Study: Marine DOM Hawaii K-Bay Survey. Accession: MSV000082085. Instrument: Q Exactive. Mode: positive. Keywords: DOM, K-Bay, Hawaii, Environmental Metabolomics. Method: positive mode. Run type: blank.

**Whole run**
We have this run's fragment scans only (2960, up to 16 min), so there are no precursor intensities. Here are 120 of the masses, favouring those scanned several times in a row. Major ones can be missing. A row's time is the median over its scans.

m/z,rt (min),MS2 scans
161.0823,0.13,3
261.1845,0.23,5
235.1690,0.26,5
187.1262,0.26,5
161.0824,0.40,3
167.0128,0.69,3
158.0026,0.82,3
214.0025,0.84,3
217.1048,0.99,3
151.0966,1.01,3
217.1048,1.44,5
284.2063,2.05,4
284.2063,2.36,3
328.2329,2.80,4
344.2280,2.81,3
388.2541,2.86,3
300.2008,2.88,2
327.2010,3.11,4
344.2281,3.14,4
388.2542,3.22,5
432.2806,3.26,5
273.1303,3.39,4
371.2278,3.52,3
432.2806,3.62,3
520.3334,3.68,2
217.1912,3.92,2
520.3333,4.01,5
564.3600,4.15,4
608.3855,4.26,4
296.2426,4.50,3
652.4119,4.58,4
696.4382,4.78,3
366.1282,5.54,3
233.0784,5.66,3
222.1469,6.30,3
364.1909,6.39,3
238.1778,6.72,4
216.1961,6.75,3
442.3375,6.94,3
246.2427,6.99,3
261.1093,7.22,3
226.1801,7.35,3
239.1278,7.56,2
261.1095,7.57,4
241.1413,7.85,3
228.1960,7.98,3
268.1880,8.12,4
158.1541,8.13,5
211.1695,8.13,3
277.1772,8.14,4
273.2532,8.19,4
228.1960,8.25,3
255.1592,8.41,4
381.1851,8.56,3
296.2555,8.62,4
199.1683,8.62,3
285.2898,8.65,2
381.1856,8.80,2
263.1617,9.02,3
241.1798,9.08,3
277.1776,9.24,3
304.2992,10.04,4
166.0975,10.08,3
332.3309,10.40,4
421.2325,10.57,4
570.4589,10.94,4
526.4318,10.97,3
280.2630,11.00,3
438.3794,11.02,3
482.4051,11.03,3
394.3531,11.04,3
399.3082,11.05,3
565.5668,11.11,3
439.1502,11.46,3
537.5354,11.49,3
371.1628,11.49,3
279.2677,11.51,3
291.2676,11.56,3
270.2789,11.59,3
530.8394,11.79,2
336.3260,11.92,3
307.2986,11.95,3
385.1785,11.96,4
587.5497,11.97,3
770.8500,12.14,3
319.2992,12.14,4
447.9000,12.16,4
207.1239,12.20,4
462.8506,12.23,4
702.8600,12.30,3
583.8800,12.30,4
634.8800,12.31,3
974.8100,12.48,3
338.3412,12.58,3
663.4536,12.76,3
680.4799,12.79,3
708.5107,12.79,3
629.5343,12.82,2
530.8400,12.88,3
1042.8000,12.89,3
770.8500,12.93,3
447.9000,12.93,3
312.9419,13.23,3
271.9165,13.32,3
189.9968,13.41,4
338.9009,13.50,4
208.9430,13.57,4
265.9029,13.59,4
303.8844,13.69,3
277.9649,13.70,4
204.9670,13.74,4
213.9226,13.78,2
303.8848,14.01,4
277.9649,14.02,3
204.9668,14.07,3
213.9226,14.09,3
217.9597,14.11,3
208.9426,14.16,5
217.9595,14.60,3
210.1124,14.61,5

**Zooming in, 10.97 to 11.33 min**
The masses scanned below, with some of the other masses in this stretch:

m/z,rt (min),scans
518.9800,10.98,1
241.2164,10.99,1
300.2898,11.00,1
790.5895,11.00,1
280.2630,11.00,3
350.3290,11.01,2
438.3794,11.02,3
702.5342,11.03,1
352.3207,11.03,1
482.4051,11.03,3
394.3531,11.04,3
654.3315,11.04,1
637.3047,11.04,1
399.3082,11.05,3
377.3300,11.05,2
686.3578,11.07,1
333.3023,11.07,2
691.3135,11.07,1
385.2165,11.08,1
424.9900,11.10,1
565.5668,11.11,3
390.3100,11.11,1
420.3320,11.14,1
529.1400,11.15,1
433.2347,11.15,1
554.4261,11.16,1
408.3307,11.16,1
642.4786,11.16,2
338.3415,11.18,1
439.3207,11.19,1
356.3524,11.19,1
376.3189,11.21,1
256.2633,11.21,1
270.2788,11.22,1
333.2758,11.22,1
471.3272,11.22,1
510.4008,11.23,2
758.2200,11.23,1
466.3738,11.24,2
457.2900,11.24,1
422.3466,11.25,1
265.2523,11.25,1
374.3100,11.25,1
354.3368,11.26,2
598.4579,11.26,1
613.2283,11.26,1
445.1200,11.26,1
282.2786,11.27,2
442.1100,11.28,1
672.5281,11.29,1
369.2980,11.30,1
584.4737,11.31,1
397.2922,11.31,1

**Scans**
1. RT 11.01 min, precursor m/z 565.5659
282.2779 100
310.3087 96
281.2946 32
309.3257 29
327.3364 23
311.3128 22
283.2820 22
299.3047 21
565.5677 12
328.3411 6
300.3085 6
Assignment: Likely N-[2-(hexadecanoylamino)ethyl]octadecanamide, CCCCCCCCCCCCCCCCCC(=O)NCCNC(=O)CCCCCCCCCCCCCCC or a close isomer (C36H72N2O2, [M+H]+).
Peak formulas, by exact mass: 281.2946 = C18H37N2+; 282.2779 = C18H36NO+; 299.3047 = C18H39N2O+; 309.3257 = C20H41N2+; 310.3087 = C20H40NO+; 327.3364 = C20H43N2O+; 565.5677 = C36H73N2O2+ (precursor)

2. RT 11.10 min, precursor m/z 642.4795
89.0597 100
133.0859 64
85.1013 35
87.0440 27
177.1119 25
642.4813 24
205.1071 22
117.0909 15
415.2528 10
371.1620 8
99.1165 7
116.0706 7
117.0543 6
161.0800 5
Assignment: C32H68NO11+; most likely C32H64O11 as [M+NH4]+. No structure assigned.
Peak formulas, by exact mass: 85.1013 = C6H13+; 87.0440 = C4H7O2+; 89.0597 = C4H9O2+; 99.1165 = C7H15+; 117.0543 = C5H9O3+; 117.0909 = C6H13O2+; 133.0859 = C6H13O3+; 161.0800 = C7H13O4+; 177.1119 = C8H17O4+; 205.1071 = C9H17O5+; 415.2528 = C18H39O10+; 642.4813 = C32H68NO11+ (precursor)

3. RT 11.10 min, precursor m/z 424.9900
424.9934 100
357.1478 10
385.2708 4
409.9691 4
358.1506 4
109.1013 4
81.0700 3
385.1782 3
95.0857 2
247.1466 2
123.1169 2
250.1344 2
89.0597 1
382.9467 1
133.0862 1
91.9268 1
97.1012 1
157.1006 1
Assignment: Low-mass fragments fit 157.1006 C12H13+, 133.0862 C6H13O3+, 123.1169 C9H15+, 109.1013 C8H13+, 97.1012 C7H13+, 95.0857 C7H11+, 89.0597 C4H9O2+, 81.0700 C6H9+. No confident formula. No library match.

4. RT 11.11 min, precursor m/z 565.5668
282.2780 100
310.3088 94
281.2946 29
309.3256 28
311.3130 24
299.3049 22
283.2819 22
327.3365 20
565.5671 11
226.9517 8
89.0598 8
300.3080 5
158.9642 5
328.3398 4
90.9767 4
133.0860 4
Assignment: Likely N-[2-(hexadecanoylamino)ethyl]octadecanamide, CCCCCCCCCCCCCCCCCC(=O)NCCNC(=O)CCCCCCCCCCCCCCC or a close isomer (C36H72N2O2, [M+H]+). Class: Fatty Acyls.
Peak formulas, by exact mass: 281.2946 = C18H37N2+; 282.2780 = C18H36NO+; 299.3049 = C18H39N2O+; 309.3256 = C20H41N2+; 310.3088 = C20H40NO+; 327.3365 = C20H43N2O+; 565.5671 = C36H73N2O2+ (precursor)

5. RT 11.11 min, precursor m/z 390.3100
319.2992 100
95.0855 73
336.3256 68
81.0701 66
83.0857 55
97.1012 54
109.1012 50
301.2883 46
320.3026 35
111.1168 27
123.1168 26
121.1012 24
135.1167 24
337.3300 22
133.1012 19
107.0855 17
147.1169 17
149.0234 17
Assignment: Low-mass fragments fit 147.1169 C11H15+, 135.1167 C10H15+, 133.1012 C10H13+, 123.1168 C9H15+, 121.1012 C9H13+, 111.1168 C8H15+, 109.1012 C8H13+, 107.0855 C8H11+, 97.1012 C7H13+, 95.0855 C7H11+, 83.0857 C6H11+, 81.0701 C6H9+. No confident formula. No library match.

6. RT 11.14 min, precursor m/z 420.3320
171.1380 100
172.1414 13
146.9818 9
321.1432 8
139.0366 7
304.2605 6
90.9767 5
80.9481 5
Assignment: Tentatively Triethylene glycol bis(2-ethylhexanoate), CCCCC(CC)C(=O)OCCOCCOCCOC(=O)C(CC)CCCC or a related isomer (C22H42O6, [M+NH4]+).
Chance of each structure for C22H42O6 [M+NH4]+: Triethylene glycol bis(2-ethylhexanoate), CCCCC(CC)C(=O)OCCOCCOCCOC(=O)C(CC)CCCC, p=0.36; 2-[2-(2-octanoyloxyethoxy)ethoxy]ethyl octanoate, CCCCCCCC(=O)OCCOCCOCCOC(=O)CCCCCCC, p=0.04; CCCC(CCC)C(=O)OCCOCCOCCOC(=O)C(CCC)CCC (in silico), p=0.03; other, p=0.57
Peak formulas, by exact mass: 171.1380 = C10H19O2+

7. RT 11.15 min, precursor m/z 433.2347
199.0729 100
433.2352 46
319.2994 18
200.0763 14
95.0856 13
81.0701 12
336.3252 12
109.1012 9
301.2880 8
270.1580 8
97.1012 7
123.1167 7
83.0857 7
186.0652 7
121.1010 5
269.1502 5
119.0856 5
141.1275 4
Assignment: Best ion formula, uncertain: C24H29N6O2+.
Peak formulas, by exact mass: 81.0701 = C6H9+; 83.0857 = C6H11+; 95.0856 = C7H11+; 97.1012 = C7H13+; 109.1012 = C8H13+; 119.0856 = C9H11+; 121.1010 = C9H13+; 123.1167 = C9H15+; 141.1275 = C9H17O+; 199.0729 = C9H7N6+; 269.1502 = C14H17N6+; 433.2352 = C24H29N6O2+ (precursor)

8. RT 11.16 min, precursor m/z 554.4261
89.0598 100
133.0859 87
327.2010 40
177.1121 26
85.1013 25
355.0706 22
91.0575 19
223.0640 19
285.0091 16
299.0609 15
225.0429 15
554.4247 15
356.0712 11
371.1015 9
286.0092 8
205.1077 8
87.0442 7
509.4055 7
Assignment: C28H60NO9+; most likely C28H56O9 as [M+NH4]+. No structure assigned.
Chance of each structure for C28H56O9 [M+NH4]+: CCCCCCCCCCCCCOCCOCCOCCOCCOCCOCCOCCOC=O (in silico), p=0.14; other, p=0.86
Peak formulas, by exact mass: 85.1013 = C6H13+; 87.0442 = C4H7O2+; 89.0598 = C4H9O2+; 133.0859 = C6H13O3+; 177.1121 = C8H17O4+; 205.1077 = C9H17O5+; 327.2010 = C14H31O8+; 509.4055 = C27H57O8+ (CH3NO lost); 554.4247 = C28H60NO9+ (precursor)

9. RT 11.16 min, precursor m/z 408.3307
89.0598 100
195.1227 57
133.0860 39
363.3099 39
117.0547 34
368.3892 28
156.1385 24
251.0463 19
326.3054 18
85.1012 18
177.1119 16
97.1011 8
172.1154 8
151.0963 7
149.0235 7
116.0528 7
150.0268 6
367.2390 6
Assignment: Ion formula C21H46NO6+; adduct and structure open. Class: Carboxylic acids and derivatives.
Peak formulas, by exact mass: 85.1012 = C6H13+; 97.1011 = C7H13+; 117.0547 = C5H9O3+; 151.0963 = C6H15O4+; 156.1385 = C9H18NO+; 195.1227 = C8H19O5+; 326.3054 = C20H40NO2+; 363.3099 = C20H43O5+ (CH3NO lost)

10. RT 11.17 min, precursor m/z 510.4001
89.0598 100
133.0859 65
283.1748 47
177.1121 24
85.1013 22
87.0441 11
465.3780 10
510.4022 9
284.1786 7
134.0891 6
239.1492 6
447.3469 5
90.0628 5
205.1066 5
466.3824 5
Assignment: C26H56NO8+; most likely C26H52O8 as [M+NH4]+. No structure assigned.
Peak formulas, by exact mass: 85.1013 = C6H13+; 87.0441 = C4H7O2+; 89.0598 = C4H9O2+; 133.0859 = C6H13O3+; 177.1121 = C8H17O4+; 205.1066 = C9H17O5+; 239.1492 = C10H23O6+; 283.1748 = C12H27O7+; 465.3780 = C25H53O7+ (CH3NO lost); 510.4022 = C26H56NO8+ (precursor)

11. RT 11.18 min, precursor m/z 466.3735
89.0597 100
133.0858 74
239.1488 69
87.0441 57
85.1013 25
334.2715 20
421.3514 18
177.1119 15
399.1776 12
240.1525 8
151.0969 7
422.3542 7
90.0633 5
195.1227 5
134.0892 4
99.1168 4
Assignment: C24H52NO7+; most likely C24H48O7 as [M+NH4]+. No structure assigned.
Peak formulas, by exact mass: 85.1013 = C6H13+; 87.0441 = C4H7O2+; 99.1168 = C7H15+; 151.0969 = C6H15O4+; 195.1227 = C8H19O5+; 239.1488 = C10H23O6+; 421.3514 = C23H49O6+ (CH3NO lost)

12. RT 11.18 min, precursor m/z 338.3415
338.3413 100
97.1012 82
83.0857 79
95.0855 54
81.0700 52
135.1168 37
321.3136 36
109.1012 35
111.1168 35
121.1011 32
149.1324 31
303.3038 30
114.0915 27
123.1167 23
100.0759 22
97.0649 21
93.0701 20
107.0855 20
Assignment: Ion formula C22H44NO+; adduct and structure open.
Peak formulas, by exact mass: 81.0700 = C6H9+; 83.0857 = C6H11+; 93.0701 = C7H9+; 95.0855 = C7H11+; 97.0649 = C6H9O+; 97.1012 = C7H13+; 100.0759 = C5H10NO+; 107.0855 = C8H11+; 109.1012 = C8H13+; 111.1168 = C8H15+; 114.0915 = C6H12NO+; 121.1011 = C9H13+; 123.1167 = C9H15+; 135.1168 = C10H15+; 149.1324 = C11H17+; 303.3038 = C22H39+ (H2O + NH3 lost); 321.3136 = C22H41O+ (NH3 lost); 338.3413 = C22H44NO+ (precursor)

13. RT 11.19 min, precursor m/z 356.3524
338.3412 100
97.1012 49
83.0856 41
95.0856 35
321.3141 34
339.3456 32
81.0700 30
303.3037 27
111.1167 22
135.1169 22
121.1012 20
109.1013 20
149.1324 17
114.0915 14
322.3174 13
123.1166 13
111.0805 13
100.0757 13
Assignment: C22H46NO2+; most likely C22H45NO2 as [M+H]+. No structure assigned.
Peak formulas, by exact mass: 81.0700 = C6H9+; 83.0856 = C6H11+; 95.0856 = C7H11+; 97.1012 = C7H13+; 100.0757 = C5H10NO+; 109.1013 = C8H13+; 111.0805 = C7H11O+; 111.1167 = C8H15+; 114.0915 = C6H12NO+; 121.1012 = C9H13+; 123.1166 = C9H15+; 135.1169 = C10H15+; 149.1324 = C11H17+; 303.3037 = C22H39+ (2 H2O + NH3 lost); 321.3141 = C22H41O+ (H2O + NH3 lost); 338.3412 = C22H44NO+ (H2O lost)

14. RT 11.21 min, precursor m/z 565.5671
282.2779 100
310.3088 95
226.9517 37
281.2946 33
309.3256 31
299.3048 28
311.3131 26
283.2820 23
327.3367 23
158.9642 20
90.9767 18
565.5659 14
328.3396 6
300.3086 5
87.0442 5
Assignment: Likely N-[2-(hexadecanoylamino)ethyl]octadecanamide, CCCCCCCCCCCCCCCCCC(=O)NCCNC(=O)CCCCCCCCCCCCCCC or a close isomer (C36H72N2O2, [M+H]+).
Peak formulas, by exact mass: 87.0442 = C4H7O2+; 281.2946 = C18H37N2+; 282.2779 = C18H36NO+; 299.3048 = C18H39N2O+; 309.3256 = C20H41N2+; 310.3088 = C20H40NO+; 327.3367 = C20H43N2O+; 565.5659 = C36H73N2O2+ (precursor)

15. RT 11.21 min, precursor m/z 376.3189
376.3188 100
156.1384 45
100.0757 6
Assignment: Ion formula C22H43NNaO2+; adduct and structure open. This ion alone may not settle the call.
Peak formulas, by exact mass: 100.0757 = C5H10NO+; 156.1384 = C9H18NO+; 376.3188 = C22H43NNaO2+ (precursor)

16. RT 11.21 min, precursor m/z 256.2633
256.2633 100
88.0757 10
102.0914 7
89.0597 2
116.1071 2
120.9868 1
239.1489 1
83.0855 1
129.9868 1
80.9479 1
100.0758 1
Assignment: Likely Palmitamide, CCCCCCCCCCCCCCCC(N)=O or a close isomer (C16H33NO, [M+H]+).
Peak formulas, by exact mass: 83.0855 = C6H11+; 88.0757 = C4H10NO+; 100.0758 = C5H10NO+; 102.0914 = C5H12NO+; 116.1071 = C6H14NO+; 256.2633 = C16H34NO+ (precursor)

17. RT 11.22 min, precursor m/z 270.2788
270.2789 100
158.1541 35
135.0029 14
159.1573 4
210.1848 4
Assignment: C17H36NO+; most likely C17H35NO as [M+H]+. No structure assigned.
Chance of each structure for C17H35NO [M+H]+: 7-methyl-N-octyloctanamide, CCCCCCCCNC(=O)CCCCCC(C)C, p=0.05; N-octylnonanamide, CCCCCCCCNC(=O)CCCCCCCC, p=0.05; other, p=0.90
Peak formulas, by exact mass: 158.1541 = C9H20NO+; 270.2789 = C17H36NO+ (precursor)

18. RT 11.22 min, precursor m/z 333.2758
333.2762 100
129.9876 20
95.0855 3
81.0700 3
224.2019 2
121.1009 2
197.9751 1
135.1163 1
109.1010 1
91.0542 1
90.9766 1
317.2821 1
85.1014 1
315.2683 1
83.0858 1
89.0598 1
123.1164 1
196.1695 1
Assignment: Low-mass fragments fit 123.1164 C9H15+, 121.1009 C9H13+, 109.1010 C8H13+, 95.0855 C7H11+, 91.0542 C7H7+, 89.0598 C4H9O2+, 85.1014 C6H13+, 83.0858 C6H11+, 81.0700 C6H9+. No confident formula. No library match.

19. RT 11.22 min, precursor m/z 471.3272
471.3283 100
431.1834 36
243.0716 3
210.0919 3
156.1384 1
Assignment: Best ion formula, uncertain: C24H48NaO7+. This ion alone may not settle the call.

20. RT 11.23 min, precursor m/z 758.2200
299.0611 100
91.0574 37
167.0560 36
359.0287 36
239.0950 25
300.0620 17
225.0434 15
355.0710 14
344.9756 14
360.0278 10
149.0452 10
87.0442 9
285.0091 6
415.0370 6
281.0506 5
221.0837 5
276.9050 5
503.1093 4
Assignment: Likely siloxane background ion.

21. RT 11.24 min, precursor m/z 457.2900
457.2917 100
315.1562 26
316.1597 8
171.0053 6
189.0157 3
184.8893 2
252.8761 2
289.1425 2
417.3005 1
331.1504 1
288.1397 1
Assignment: C26H42NaO5+; most likely C26H42O5 as [M+Na]+. No structure assigned.
Chance of each structure for C26H42O5 [M+Na]+: CCCCCCCCCOC(=O)c1ccccc1C(=O)OCC(CCCC)CCOC, p=0.11; CCCCCCCCCOC(=O)c1ccccc1C(=O)OCCCCCCCCCO (in silico), p=0.07; other, p=0.82
Peak formulas, by exact mass: 189.0157 = C8H6NaO4+; 315.1562 = C17H24NaO4+; 331.1504 = C17H24NaO5+; 417.3005 = C26H41O4+ (HNaO lost); 457.2917 = C26H42NaO5+ (precursor)

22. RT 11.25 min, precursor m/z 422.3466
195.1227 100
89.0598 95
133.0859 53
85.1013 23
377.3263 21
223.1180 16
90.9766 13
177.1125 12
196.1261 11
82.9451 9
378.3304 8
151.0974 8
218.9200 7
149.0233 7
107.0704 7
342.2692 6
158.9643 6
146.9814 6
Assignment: C22H48NO6+; most likely C22H44O6 as [M+NH4]+. No structure assigned.
Chance of each structure for C22H44O6 [M+NH4]+: CCCCCCCCCCCCCOCCOCCOCCOCCOC=O (in silico), p=0.12; other, p=0.88
Peak formulas, by exact mass: 85.1013 = C6H13+; 107.0704 = C4H11O3+; 151.0974 = C6H15O4+; 195.1227 = C8H19O5+; 223.1180 = C9H19O6+; 377.3263 = C21H45O5+ (CH3NO lost)

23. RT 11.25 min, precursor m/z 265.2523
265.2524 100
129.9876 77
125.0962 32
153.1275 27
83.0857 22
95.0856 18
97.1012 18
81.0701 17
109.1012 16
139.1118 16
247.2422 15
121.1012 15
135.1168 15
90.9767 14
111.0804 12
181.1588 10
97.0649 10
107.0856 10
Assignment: Ion formula C18H33O+; adduct and structure open. Possibly formed in the source.
Peak formulas, by exact mass: 81.0701 = C6H9+; 83.0857 = C6H11+; 95.0856 = C7H11+; 97.0649 = C6H9O+; 97.1012 = C7H13+; 107.0856 = C8H11+; 109.1012 = C8H13+; 111.0804 = C7H11O+; 121.1012 = C9H13+; 125.0962 = C8H13O+; 135.1168 = C10H15+; 139.1118 = C9H15O+; 153.1275 = C10H17O+; 181.1588 = C12H21O+ (C6H12 lost); 247.2422 = C18H31+ (H2O lost); 265.2524 = C18H33O+ (precursor)

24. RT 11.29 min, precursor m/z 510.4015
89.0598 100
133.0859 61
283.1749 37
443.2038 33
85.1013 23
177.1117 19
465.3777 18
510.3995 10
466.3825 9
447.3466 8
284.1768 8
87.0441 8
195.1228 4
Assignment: C26H56NO8+; most likely C26H52O8 as [M+NH4]+. No structure assigned.
Peak formulas, by exact mass: 85.1013 = C6H13+; 87.0441 = C4H7O2+; 89.0598 = C4H9O2+; 133.0859 = C6H13O3+; 177.1117 = C8H17O4+; 195.1228 = C8H19O5+; 283.1749 = C12H27O7+; 465.3777 = C25H53O7+ (CH3NO lost); 510.3995 = C26H56NO8+ (precursor)

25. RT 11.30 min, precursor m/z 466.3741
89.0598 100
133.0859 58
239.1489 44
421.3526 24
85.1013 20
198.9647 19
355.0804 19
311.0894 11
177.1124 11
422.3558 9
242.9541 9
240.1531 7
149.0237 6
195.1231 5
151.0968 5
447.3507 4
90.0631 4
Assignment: C24H52NO7+; most likely C24H48O7 as [M+NH4]+. No structure assigned. This scan alone may not settle the call.
Peak formulas, by exact mass: 85.1013 = C6H13+; 151.0968 = C6H15O4+; 195.1231 = C8H19O5+; 239.1489 = C10H23O6+; 421.3526 = C23H49O6+ (CH3NO lost)

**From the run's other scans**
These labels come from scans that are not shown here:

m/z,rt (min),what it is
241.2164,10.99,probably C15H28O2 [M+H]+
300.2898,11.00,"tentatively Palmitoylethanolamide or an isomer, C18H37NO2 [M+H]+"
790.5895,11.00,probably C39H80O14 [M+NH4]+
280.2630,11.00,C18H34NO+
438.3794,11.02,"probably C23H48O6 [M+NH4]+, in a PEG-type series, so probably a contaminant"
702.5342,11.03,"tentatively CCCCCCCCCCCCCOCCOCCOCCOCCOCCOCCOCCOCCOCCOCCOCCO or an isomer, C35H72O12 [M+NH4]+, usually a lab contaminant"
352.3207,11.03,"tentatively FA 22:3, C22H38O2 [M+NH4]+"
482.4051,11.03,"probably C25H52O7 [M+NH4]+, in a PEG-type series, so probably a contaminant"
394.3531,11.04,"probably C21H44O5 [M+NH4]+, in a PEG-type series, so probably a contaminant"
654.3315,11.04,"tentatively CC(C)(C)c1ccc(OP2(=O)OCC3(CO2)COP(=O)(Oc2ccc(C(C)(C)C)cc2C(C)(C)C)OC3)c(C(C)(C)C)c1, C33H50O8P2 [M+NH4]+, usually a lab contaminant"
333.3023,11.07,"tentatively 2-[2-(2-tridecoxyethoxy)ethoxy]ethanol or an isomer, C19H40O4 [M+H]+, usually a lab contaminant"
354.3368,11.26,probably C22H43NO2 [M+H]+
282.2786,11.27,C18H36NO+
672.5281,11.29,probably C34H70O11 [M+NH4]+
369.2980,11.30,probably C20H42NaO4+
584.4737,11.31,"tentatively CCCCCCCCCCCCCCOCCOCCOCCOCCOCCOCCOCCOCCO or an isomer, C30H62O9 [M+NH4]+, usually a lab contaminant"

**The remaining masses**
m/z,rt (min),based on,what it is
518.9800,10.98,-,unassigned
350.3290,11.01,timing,"probably [M+NH4]+ of the molecule that gives 333.3023 (tentatively 2-[2-(2-tridecoxyethoxy)ethoxy]ethanol or an isomer), usually a lab contaminant"
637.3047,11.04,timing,"probably [M+H]+ of the molecule that gives 654.3315 (C33H50O8P2), usually a lab contaminant"
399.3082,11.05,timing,"probably [M+Na]+ of the molecule that gives 394.3531 (C21H44O5), in a PEG-type series, so probably a contaminant"
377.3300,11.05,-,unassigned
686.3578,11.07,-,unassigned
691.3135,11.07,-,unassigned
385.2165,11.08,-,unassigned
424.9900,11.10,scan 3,unassigned
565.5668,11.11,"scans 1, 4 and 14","likely N-[2-(hexadecanoylamino)ethyl]octadecanamide or an isomer, C36H72N2O2 [M+H]+, usually a lab contaminant"
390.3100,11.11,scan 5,unassigned
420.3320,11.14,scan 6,"tentatively Triethylene glycol bis(2-ethylhexanoate) or an isomer, C22H42O6 [M+NH4]+, usually a lab contaminant"
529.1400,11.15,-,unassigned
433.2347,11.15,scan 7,tentatively C24H29N6O2+
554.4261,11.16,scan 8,probably C28H56O9 [M+NH4]+
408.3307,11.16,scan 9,C21H46NO6+
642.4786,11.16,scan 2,probably C32H64O11 [M+NH4]+
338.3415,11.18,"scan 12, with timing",probably [M+H-H2O]+ of the molecule that gives 356.3524 (C22H45NO2)
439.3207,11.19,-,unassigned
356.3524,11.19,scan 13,probably C22H45NO2 [M+H]+
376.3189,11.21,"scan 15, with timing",probably [M+Na]+ of the molecule that gives 354.3368 (C22H43NO2)
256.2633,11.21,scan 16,"likely Palmitamide or an isomer, C16H33NO [M+H]+, usually a lab contaminant"
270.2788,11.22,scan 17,probably C17H35NO [M+H]+
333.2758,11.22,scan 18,unassigned
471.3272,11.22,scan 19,tentatively C24H48NaO7+
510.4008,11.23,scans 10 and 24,probably C26H52O8 [M+NH4]+
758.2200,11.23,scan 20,probably a siloxane background ion
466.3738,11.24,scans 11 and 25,probably C24H48O7 [M+NH4]+
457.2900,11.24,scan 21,probably C26H42O5 [M+Na]+
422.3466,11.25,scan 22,probably C22H44O6 [M+NH4]+
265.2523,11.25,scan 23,C18H33O+
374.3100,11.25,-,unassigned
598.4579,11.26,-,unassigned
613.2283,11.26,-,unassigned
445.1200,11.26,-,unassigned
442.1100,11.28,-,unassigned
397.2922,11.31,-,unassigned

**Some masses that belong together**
- At 11.04 min, 2 masses probably come from one molecule, C21H44O5, in a PEG-type series, so probably a contaminant: 394.3531 [M+NH4]+ and 399.3082 [M+Na]+.
- At 11.04 min, 2 masses probably come from one molecule, tentatively CC(C)(C)c1ccc(OP2(=O)OCC3(CO2)COP(=O)(Oc2ccc(C(C)(C)C)cc2C(C)(C)C)OC3)c(C(C)(C)C)c1 (C33H50O8P2), usually a lab contaminant: 654.3315 [M+NH4]+ and 637.3047 [M+H]+.
- At 11.07 min, 2 masses probably come from one molecule, tentatively 2-[2-(2-tridecoxyethoxy)ethoxy]ethanol or an isomer (C19H40O4), usually a lab contaminant: 333.3023 [M+H]+ and 350.3290 [M+NH4]+.
- At 11.19 min, 2 masses probably come from one molecule, C22H45NO2: 356.3524 [M+H]+ and 338.3415 [M+H-H2O]+.
- At 11.26 min, 2 masses probably come from one molecule, C22H43NO2: 354.3368 [M+H]+ and 376.3189 [M+Na]+.